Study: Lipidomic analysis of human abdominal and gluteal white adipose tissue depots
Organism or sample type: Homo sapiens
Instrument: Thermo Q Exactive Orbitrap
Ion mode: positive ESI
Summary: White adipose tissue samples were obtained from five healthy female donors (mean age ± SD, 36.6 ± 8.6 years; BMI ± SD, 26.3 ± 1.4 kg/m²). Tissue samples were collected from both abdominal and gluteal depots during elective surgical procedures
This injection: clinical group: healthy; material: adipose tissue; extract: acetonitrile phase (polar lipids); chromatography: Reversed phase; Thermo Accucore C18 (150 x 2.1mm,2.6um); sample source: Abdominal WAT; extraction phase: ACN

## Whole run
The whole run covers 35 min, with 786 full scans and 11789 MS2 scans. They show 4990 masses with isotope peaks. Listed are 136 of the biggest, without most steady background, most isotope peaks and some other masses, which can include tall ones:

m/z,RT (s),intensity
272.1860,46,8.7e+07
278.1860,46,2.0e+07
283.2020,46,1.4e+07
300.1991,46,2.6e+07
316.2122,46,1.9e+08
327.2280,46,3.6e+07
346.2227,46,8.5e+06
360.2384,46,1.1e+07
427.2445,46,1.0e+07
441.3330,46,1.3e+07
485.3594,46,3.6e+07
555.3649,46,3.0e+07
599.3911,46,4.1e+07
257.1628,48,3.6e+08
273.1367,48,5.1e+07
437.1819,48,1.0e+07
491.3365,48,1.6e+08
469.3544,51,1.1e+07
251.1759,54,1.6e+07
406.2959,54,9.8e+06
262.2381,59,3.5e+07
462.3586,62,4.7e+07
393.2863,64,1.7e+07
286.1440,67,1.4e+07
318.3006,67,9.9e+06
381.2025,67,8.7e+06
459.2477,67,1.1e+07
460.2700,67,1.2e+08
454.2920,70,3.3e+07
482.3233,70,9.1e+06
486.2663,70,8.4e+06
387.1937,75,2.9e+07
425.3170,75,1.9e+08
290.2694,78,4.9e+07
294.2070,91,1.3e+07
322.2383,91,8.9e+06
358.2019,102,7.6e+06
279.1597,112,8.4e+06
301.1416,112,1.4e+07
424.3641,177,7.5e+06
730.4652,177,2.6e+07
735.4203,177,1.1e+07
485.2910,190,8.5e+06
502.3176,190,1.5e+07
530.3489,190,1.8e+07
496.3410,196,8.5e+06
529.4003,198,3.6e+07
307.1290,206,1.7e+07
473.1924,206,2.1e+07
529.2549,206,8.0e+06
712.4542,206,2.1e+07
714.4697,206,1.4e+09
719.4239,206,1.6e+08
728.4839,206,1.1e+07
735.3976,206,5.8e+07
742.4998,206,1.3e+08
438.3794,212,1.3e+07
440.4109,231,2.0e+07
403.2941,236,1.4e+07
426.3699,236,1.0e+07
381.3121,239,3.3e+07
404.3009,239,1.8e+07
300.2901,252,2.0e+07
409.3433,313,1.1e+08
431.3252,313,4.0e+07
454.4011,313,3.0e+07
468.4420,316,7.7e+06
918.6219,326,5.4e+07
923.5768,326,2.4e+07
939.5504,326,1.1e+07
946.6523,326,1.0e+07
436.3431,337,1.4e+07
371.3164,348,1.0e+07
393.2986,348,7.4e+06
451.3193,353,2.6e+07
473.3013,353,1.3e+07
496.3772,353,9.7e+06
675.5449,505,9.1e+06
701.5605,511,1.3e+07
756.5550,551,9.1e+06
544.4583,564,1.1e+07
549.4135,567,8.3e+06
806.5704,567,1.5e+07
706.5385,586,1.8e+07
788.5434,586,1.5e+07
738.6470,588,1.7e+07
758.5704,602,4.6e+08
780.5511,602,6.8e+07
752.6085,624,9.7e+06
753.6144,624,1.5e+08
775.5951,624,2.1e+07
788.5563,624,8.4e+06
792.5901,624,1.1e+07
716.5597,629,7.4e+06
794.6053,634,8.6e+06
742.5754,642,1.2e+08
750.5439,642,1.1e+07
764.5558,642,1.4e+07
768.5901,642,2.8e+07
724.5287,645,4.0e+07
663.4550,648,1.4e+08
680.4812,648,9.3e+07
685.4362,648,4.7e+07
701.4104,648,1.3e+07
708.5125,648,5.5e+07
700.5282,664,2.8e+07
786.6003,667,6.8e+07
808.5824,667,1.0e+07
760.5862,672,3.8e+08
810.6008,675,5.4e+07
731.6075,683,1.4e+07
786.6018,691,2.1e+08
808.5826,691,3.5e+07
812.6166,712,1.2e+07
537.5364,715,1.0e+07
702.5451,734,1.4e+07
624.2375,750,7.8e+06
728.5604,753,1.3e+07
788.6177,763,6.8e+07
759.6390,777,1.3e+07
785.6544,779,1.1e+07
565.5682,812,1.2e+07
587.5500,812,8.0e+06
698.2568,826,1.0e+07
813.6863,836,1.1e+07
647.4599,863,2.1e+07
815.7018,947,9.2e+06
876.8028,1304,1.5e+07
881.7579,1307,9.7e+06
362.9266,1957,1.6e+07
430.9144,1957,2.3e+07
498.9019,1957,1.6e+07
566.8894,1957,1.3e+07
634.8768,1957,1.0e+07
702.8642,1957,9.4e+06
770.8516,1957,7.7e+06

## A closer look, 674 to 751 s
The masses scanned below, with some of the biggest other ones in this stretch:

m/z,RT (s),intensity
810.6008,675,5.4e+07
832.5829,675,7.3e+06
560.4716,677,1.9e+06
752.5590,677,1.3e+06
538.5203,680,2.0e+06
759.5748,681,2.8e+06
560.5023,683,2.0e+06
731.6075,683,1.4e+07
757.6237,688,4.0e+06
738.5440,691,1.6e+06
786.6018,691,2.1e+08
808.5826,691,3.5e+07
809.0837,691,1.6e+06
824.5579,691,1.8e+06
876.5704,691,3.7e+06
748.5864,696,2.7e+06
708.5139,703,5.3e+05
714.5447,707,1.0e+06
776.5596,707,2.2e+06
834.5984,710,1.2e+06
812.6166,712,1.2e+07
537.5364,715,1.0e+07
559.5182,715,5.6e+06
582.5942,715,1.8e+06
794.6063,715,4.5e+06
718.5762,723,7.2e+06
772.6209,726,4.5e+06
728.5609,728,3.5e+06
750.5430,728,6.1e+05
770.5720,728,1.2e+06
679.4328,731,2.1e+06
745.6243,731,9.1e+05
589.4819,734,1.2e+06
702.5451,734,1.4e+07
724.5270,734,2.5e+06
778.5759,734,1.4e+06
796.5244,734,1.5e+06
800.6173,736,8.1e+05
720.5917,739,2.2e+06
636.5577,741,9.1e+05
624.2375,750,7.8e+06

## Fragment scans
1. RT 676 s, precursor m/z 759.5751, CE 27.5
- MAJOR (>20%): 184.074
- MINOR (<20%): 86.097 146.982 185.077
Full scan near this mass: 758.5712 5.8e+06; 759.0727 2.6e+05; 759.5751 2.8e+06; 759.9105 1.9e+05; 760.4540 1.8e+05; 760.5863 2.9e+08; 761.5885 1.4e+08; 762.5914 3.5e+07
Tentatively the lipid PC 34:2 (C42H80NO8P, [M+H]+). The selected precursor is its M+1 isotope peak.

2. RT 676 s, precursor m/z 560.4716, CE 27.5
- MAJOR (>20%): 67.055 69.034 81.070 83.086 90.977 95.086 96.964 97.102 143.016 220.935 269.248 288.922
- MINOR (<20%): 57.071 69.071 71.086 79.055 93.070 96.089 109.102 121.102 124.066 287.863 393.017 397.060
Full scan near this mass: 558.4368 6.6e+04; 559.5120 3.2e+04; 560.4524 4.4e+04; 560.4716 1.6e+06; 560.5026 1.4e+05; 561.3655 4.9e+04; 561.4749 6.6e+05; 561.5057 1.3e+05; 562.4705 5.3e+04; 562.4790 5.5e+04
Small ions: 121.102 C9H13+, 109.102 C8H13+, 97.102 C7H13+, 95.086 C7H11+, 93.070 C7H9+, 83.086 C6H11+, 81.070 C6H9+, 79.055 C6H7+, 71.086 C5H11+, 69.071 C5H9+, 69.034 C4H5O+, 67.055 C5H7+.

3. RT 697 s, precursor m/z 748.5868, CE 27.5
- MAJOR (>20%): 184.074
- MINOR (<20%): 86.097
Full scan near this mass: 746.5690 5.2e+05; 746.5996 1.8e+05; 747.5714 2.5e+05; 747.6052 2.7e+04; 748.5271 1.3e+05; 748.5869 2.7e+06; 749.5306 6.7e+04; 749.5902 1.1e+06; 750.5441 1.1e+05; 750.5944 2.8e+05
Likely formula C41H82NO8P ([M+H]+, ion C41H83NO8P+). Class: Glycerophospholipids.
Assigned peaks:
- 86.097 C5H12N+
- 184.074 C5H15NO4P+

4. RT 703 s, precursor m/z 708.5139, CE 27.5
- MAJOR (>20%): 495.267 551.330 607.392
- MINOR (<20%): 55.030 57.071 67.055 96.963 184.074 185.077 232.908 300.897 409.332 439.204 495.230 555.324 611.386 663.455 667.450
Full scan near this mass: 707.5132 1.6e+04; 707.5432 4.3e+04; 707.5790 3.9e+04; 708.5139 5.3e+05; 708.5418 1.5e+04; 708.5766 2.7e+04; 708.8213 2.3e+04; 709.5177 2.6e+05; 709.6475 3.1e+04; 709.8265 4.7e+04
Tentative formulas, best first: C44H71NO4P+, score 0.09.

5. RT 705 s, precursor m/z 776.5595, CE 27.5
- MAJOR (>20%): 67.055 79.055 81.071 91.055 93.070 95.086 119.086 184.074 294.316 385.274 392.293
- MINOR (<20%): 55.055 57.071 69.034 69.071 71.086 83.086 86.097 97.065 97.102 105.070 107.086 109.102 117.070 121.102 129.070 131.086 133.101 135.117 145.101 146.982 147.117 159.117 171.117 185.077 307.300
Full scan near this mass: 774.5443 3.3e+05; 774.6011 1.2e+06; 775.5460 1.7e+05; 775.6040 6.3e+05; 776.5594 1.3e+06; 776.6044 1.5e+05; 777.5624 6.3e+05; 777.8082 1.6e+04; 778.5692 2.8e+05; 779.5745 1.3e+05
Composition C45H79NO7P+; not identified further. Class: Glycerophospholipids.
Assigned peaks:
- 55.055 C4H7+
- 57.071 C4H9+
- 67.055 C5H7+
- 69.034 C4H5O+
- 69.071 C5H9+
- 71.086 C5H11+
- 79.055 C6H7+
- 81.071 C6H9+
- 83.086 C6H11+
- 86.097 C5H12N+
- 91.055 C7H7+
- 93.070 C7H9+
- 95.086 C7H11+
- 97.065 C6H9O+
- 97.102 C7H13+
- 105.070 C8H9+
- 107.086 C8H11+
- 109.102 C8H13+
- 117.070 C9H9+
- 119.086 C9H11+
- 121.102 C9H13+
- 129.070 C10H9+
- 131.086 C10H11+
- 133.101 C10H13+
- 135.117 C10H15+
- 145.101 C11H13+
- 147.117 C11H15+
- 159.117 C12H15+
- 171.117 C13H15+
- 184.074 C5H15NO4P+
- 294.316 C20H40N+
- 307.300 C21H39O+
- 392.293 C20H43NO4P+

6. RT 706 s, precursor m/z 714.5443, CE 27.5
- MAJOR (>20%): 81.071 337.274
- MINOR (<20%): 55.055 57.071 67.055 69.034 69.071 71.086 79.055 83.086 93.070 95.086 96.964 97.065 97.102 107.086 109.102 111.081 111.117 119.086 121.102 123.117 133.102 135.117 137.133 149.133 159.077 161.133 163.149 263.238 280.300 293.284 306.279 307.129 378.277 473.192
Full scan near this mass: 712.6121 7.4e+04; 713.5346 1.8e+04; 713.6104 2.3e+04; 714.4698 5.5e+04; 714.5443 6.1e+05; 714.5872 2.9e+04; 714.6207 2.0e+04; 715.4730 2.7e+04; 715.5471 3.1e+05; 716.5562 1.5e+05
Composition C40H77NO7P+; not identified further. Class: Glycerophospholipids.
Assigned peaks:
- 57.071 C4H9+
- 67.055 C5H7+
- 69.071 C5H9+
- 81.071 C6H9+
- 83.086 C6H11+
- 93.070 C7H9+
- 95.086 C7H11+
- 97.065 C6H9O+
- 97.102 C7H13+
- 107.086 C8H11+
- 109.102 C8H13+
- 121.102 C9H13+
- 123.117 C9H15+
- 135.117 C10H15+
- 263.238 C18H31O+
- 280.300 C19H38N+
- 337.274 C21H37O3+
- 378.277 C19H41NO4P+

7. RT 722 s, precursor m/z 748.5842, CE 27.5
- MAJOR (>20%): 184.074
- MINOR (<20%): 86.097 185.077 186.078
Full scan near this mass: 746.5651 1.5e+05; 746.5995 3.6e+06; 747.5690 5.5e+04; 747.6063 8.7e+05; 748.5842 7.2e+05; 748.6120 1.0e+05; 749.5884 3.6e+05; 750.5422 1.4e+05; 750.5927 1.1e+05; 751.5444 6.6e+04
[M+H]+ of PC 33:0, C41H82NO8P (rule-based lipid annotation).
Assigned peaks:
- 86.097 C5H12N+
- 184.074 C5H15NO4P+

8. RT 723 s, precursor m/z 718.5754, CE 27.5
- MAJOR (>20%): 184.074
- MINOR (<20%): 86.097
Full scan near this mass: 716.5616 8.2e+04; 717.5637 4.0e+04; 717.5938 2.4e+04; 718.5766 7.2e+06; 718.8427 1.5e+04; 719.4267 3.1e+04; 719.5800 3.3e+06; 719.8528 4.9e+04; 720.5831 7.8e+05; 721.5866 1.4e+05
Likely formula C40H80NO7P ([M+H]+, ion C40H81NO7P+). Class: Glycerophospholipids.
Assigned peaks:
- 86.097 C5H12N+
- 184.074 C5H15NO4P+

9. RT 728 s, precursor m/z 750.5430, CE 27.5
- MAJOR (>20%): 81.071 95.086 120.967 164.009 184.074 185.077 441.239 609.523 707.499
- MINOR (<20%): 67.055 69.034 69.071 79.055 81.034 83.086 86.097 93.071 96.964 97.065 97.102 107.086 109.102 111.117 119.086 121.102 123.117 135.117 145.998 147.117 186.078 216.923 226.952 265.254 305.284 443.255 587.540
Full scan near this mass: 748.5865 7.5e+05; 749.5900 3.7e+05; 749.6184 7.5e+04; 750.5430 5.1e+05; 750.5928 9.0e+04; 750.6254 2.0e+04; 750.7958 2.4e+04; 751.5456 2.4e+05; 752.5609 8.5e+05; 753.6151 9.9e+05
Composition C41H78NNaO7P+; not identified further. Class: Glycerophospholipids.
Assigned peaks:
- 67.055 C5H7+
- 69.034 C4H5O+
- 69.071 C5H9+
- 79.055 C6H7+
- 81.034 C5H5O+
- 81.071 C6H9+
- 83.086 C6H11+
- 86.097 C5H12N+
- 93.071 C7H9+
- 95.086 C7H11+
- 97.065 C6H9O+
- 97.102 C7H13+
- 107.086 C8H11+
- 109.102 C8H13+
- 111.117 C8H15+
- 119.086 C9H11+
- 121.102 C9H13+
- 123.117 C9H15+
- 135.117 C10H15+
- 145.998 C2H6NNaO3P+
- 147.117 C11H15+
- 164.009 C2H8NNaO4P+
- 265.254 C18H33O+
- 305.284 C21H37O+
- 441.239 C21H39NaO6P+
- 443.255 C21H41NaO6P+
- 609.523 C39H70NaO3+ (C2H8NO4P lost)
- 707.499 C39H73NaO7P+ (C2H5N lost)

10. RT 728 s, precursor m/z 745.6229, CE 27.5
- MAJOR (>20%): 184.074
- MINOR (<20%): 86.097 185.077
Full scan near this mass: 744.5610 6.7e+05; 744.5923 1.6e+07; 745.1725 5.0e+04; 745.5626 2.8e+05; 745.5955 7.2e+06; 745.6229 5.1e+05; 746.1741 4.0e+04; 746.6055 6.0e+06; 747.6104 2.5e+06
Lipid SM 37:1;O2 (C42H85N2O6P, [M+H]+); chains and positions are not fixed.
Assigned peaks:
- 86.097 C5H12N+
- 184.074 C5H15NO4P+

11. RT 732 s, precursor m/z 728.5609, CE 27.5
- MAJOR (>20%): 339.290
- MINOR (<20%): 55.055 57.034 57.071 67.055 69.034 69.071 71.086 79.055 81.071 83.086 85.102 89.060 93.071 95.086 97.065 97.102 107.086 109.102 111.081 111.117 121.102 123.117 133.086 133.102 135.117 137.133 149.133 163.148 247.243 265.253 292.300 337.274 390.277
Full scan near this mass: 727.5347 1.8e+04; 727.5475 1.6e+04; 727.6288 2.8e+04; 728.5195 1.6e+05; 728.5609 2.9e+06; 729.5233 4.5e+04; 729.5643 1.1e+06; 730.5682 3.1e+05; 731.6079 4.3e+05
Composition C41H79NO7P+; not identified further.
Assigned peaks:
- 57.071 C4H9+
- 67.055 C5H7+
- 69.071 C5H9+
- 71.086 C5H11+
- 81.071 C6H9+
- 83.086 C6H11+
- 93.071 C7H9+
- 95.086 C7H11+
- 97.102 C7H13+
- 107.086 C8H11+
- 109.102 C8H13+
- 111.117 C8H15+
- 121.102 C9H13+
- 123.117 C9H15+
- 135.117 C10H15+
- 149.133 C11H17+
- 265.253 C18H33O+
- 292.300 C20H38N+
- 337.274 C21H37O3+
- 339.290 C21H39O3+
- 390.277 C20H41NO4P+

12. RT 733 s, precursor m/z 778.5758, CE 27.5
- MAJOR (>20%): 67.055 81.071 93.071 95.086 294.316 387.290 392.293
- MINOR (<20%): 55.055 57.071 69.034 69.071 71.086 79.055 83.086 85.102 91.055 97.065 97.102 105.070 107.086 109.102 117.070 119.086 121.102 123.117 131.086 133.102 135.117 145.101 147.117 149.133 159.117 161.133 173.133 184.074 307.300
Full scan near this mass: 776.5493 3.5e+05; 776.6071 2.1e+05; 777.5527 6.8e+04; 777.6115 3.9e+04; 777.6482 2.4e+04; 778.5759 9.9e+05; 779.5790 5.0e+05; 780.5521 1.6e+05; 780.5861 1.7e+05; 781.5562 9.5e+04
Likely formula C45H80NO7P ([M+H]+, ion C45H81NO7P+).
Assigned peaks:
- 55.055 C4H7+
- 57.071 C4H9+
- 67.055 C5H7+
- 69.034 C4H5O+
- 69.071 C5H9+
- 71.086 C5H11+
- 79.055 C6H7+
- 81.071 C6H9+
- 83.086 C6H11+
- 91.055 C7H7+
- 93.071 C7H9+
- 95.086 C7H11+
- 97.065 C6H9O+
- 97.102 C7H13+
- 105.070 C8H9+
- 107.086 C8H11+
- 109.102 C8H13+
- 117.070 C9H9+
- 119.086 C9H11+
- 121.102 C9H13+
- 123.117 C9H15+
- 131.086 C10H11+
- 133.102 C10H13+
- 135.117 C10H15+
- 145.101 C11H13+
- 147.117 C11H15+
- 149.133 C11H17+
- 159.117 C12H15+
- 161.133 C12H17+
- 173.133 C13H17+
- 184.074 C5H15NO4P+
- 294.316 C20H40N+
- 307.300 C21H39O+
- 387.290 C25H39O3+
- 392.293 C20H43NO4P+

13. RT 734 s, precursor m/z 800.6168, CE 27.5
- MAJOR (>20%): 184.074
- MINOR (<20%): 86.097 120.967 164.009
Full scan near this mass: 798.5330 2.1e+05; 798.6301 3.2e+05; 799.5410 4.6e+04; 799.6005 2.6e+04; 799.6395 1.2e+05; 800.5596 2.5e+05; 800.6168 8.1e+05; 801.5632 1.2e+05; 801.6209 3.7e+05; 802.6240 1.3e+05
Composition C45H87NO8P+; not identified further.
Assigned peaks:
- 86.097 C5H12N+
- 184.074 C5H15NO4P+

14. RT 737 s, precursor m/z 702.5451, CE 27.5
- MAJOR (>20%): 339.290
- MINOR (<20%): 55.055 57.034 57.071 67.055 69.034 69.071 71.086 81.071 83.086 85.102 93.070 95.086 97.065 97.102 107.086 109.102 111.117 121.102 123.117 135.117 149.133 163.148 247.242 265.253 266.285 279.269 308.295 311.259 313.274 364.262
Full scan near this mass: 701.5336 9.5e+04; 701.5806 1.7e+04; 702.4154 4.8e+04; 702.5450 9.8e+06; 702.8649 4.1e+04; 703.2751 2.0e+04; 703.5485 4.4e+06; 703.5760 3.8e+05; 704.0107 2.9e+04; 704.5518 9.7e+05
Composition C39H77NO7P+; not identified further. Class: Glycerophospholipids.
Assigned peaks:
- 57.071 C4H9+
- 67.055 C5H7+
- 69.071 C5H9+
- 71.086 C5H11+
- 81.071 C6H9+
- 83.086 C6H11+
- 95.086 C7H11+
- 97.065 C6H9O+
- 97.102 C7H13+
- 107.086 C8H11+
- 109.102 C8H13+
- 111.117 C8H15+
- 121.102 C9H13+
- 135.117 C10H15+
- 149.133 C11H17+
- 266.285 C18H36N+
- 279.269 C19H35O+
- 311.259 C19H35O3+
- 339.290 C21H39O3+
- 364.262 C18H39NO4P+

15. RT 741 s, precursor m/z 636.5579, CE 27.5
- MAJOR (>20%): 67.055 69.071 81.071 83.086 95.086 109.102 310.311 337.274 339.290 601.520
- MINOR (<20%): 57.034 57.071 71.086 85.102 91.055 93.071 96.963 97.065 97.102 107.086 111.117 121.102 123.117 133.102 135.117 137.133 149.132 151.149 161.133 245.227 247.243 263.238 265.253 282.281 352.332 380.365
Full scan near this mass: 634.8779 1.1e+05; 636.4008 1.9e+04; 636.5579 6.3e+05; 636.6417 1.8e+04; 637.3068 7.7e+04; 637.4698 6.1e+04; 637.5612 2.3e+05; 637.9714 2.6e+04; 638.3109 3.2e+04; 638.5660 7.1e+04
Composition C39H74NO5+; not identified further. Class: Glycerolipids.
Assigned peaks:
- 57.034 C3H5O+
- 57.071 C4H9+
- 67.055 C5H7+
- 69.071 C5H9+
- 71.086 C5H11+
- 81.071 C6H9+
- 83.086 C6H11+
- 85.102 C6H13+
- 93.071 C7H9+
- 95.086 C7H11+
- 97.065 C6H9O+
- 97.102 C7H13+
- 107.086 C8H11+
- 109.102 C8H13+
- 111.117 C8H15+
- 121.102 C9H13+
- 123.117 C9H15+
- 133.102 C10H13+
- 135.117 C10H15+
- 137.133 C10H17+
- 149.132 C11H17+
- 151.149 C11H19+
- 161.133 C12H17+
- 245.227 C18H29+
- 247.243 C18H31+
- 263.238 C18H31O+
- 265.253 C18H33O+
- 282.281 C18H36NO+
- 310.311 C20H40NO+
- 337.274 C21H37O3+
- 339.290 C21H39O3+
- 601.520 C39H69O4+ (H2O + NH3 lost)

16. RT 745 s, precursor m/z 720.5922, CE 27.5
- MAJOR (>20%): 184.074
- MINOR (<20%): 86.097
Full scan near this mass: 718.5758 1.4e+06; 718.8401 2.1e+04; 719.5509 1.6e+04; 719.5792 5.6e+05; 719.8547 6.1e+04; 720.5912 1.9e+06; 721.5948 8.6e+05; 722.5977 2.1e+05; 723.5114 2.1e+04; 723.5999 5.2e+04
Lipid: PC O-32:0 (C40H82NO7P, [M+H]+). Only the total of carbons and double bonds is known.
Assigned peaks:
- 86.097 C5H12N+
- 184.074 C5H15NO4P+

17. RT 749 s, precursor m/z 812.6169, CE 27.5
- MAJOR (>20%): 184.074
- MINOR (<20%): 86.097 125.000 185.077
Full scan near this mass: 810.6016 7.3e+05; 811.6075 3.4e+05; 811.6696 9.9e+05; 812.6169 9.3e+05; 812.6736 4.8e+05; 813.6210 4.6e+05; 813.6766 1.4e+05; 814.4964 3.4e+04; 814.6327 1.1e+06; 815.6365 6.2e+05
phosphatidylcholine; PC 38:3; C46H86NO8P; [M+H]+.
Assigned peaks:
- 86.097 C5H12N+
- 184.074 C5H15NO4P+

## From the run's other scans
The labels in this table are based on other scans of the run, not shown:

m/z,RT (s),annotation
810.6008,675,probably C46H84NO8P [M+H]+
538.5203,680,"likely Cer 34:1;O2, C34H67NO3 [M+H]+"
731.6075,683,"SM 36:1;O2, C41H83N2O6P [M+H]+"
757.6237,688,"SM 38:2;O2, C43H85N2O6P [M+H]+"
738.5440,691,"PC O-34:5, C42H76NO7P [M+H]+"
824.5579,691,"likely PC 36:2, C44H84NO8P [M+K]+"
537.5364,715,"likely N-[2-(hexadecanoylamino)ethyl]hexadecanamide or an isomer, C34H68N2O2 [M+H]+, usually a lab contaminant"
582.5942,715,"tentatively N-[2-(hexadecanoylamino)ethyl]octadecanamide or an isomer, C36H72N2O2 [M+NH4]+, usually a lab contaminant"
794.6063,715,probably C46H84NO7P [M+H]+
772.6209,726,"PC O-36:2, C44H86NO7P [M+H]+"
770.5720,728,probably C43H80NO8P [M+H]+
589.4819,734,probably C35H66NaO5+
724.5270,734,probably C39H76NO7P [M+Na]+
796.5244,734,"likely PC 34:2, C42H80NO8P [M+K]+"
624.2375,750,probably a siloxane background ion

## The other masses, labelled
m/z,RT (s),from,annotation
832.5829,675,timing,probably [M+Na]+ of the molecule that gives 810.6008 (C46H84NO8P)
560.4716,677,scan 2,unknown
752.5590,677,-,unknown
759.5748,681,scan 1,perhaps an isotope peak of C42H81NO8P+
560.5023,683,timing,probably [M+Na]+ of the molecule that gives 538.5203 (likely Cer 34:1;O2)
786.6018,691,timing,probably [M+H]+ of the molecule that gives 824.5579 (likely PC 36:2)
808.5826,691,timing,probably [M+Na]+ of the molecule that gives 824.5579 (likely PC 36:2)
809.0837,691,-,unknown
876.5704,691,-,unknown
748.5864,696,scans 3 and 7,"PC 33:0, C41H82NO8P [M+H]+"
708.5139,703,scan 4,unknown
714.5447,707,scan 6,C40H77NO7P+
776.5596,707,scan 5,C45H79NO7P+
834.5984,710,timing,probably [M+Na]+ of the molecule that gives 812.6166 (PC 38:3)
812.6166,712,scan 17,"PC 38:3, C46H86NO8P [M+H]+"
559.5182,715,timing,"probably [M+Na]+ of the molecule that gives 537.5364 (likely N-[2-(hexadecanoylamino)ethyl]hexadecanamide or an isomer), usually a lab contaminant"
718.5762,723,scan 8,probably C40H80NO7P [M+H]+
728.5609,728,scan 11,C41H79NO7P+
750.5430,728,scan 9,C41H78NNaO7P+
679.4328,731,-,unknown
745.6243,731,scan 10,"SM 37:1;O2, C42H85N2O6P [M+H]+"
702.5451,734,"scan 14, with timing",probably [M+H]+ of the molecule that gives 724.5270 (C39H76NO7P)
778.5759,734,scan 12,probably C45H80NO7P [M+H]+
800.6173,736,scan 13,C45H87NO8P+
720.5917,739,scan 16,"PC O-32:0, C40H82NO7P [M+H]+"
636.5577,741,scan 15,C39H74NO5+

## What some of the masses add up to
- At 675 s, 2 masses probably come from one molecule, C46H84NO8P: 810.6008 [M+H]+ and 832.5829 [M+Na]+.
- At 680 s, 2 masses probably come from one molecule, likely Cer 34:1;O2 (C34H67NO3): 538.5203 [M+H]+ and 560.5023 [M+Na]+.
- At 691 s, 3 masses probably come from one molecule, likely PC 36:2 (C44H84NO8P): 824.5579 [M+K]+, 786.6018 [M+H]+ and 808.5826 [M+Na]+.
- At 712 s, 2 masses probably come from one molecule, PC 38:3 (C46H86NO8P): 812.6166 [M+H]+ and 834.5984 [M+Na]+.
- At 715 s, 2 masses probably come from one molecule, likely N-[2-(hexadecanoylamino)ethyl]hexadecanamide or an isomer (C34H68N2O2), usually a lab contaminant: 537.5364 [M+H]+ and 559.5182 [M+Na]+.
- At 734 s, 2 masses probably come from one molecule, C39H76NO7P: 724.5270 [M+Na]+ and 702.5451 [M+H]+.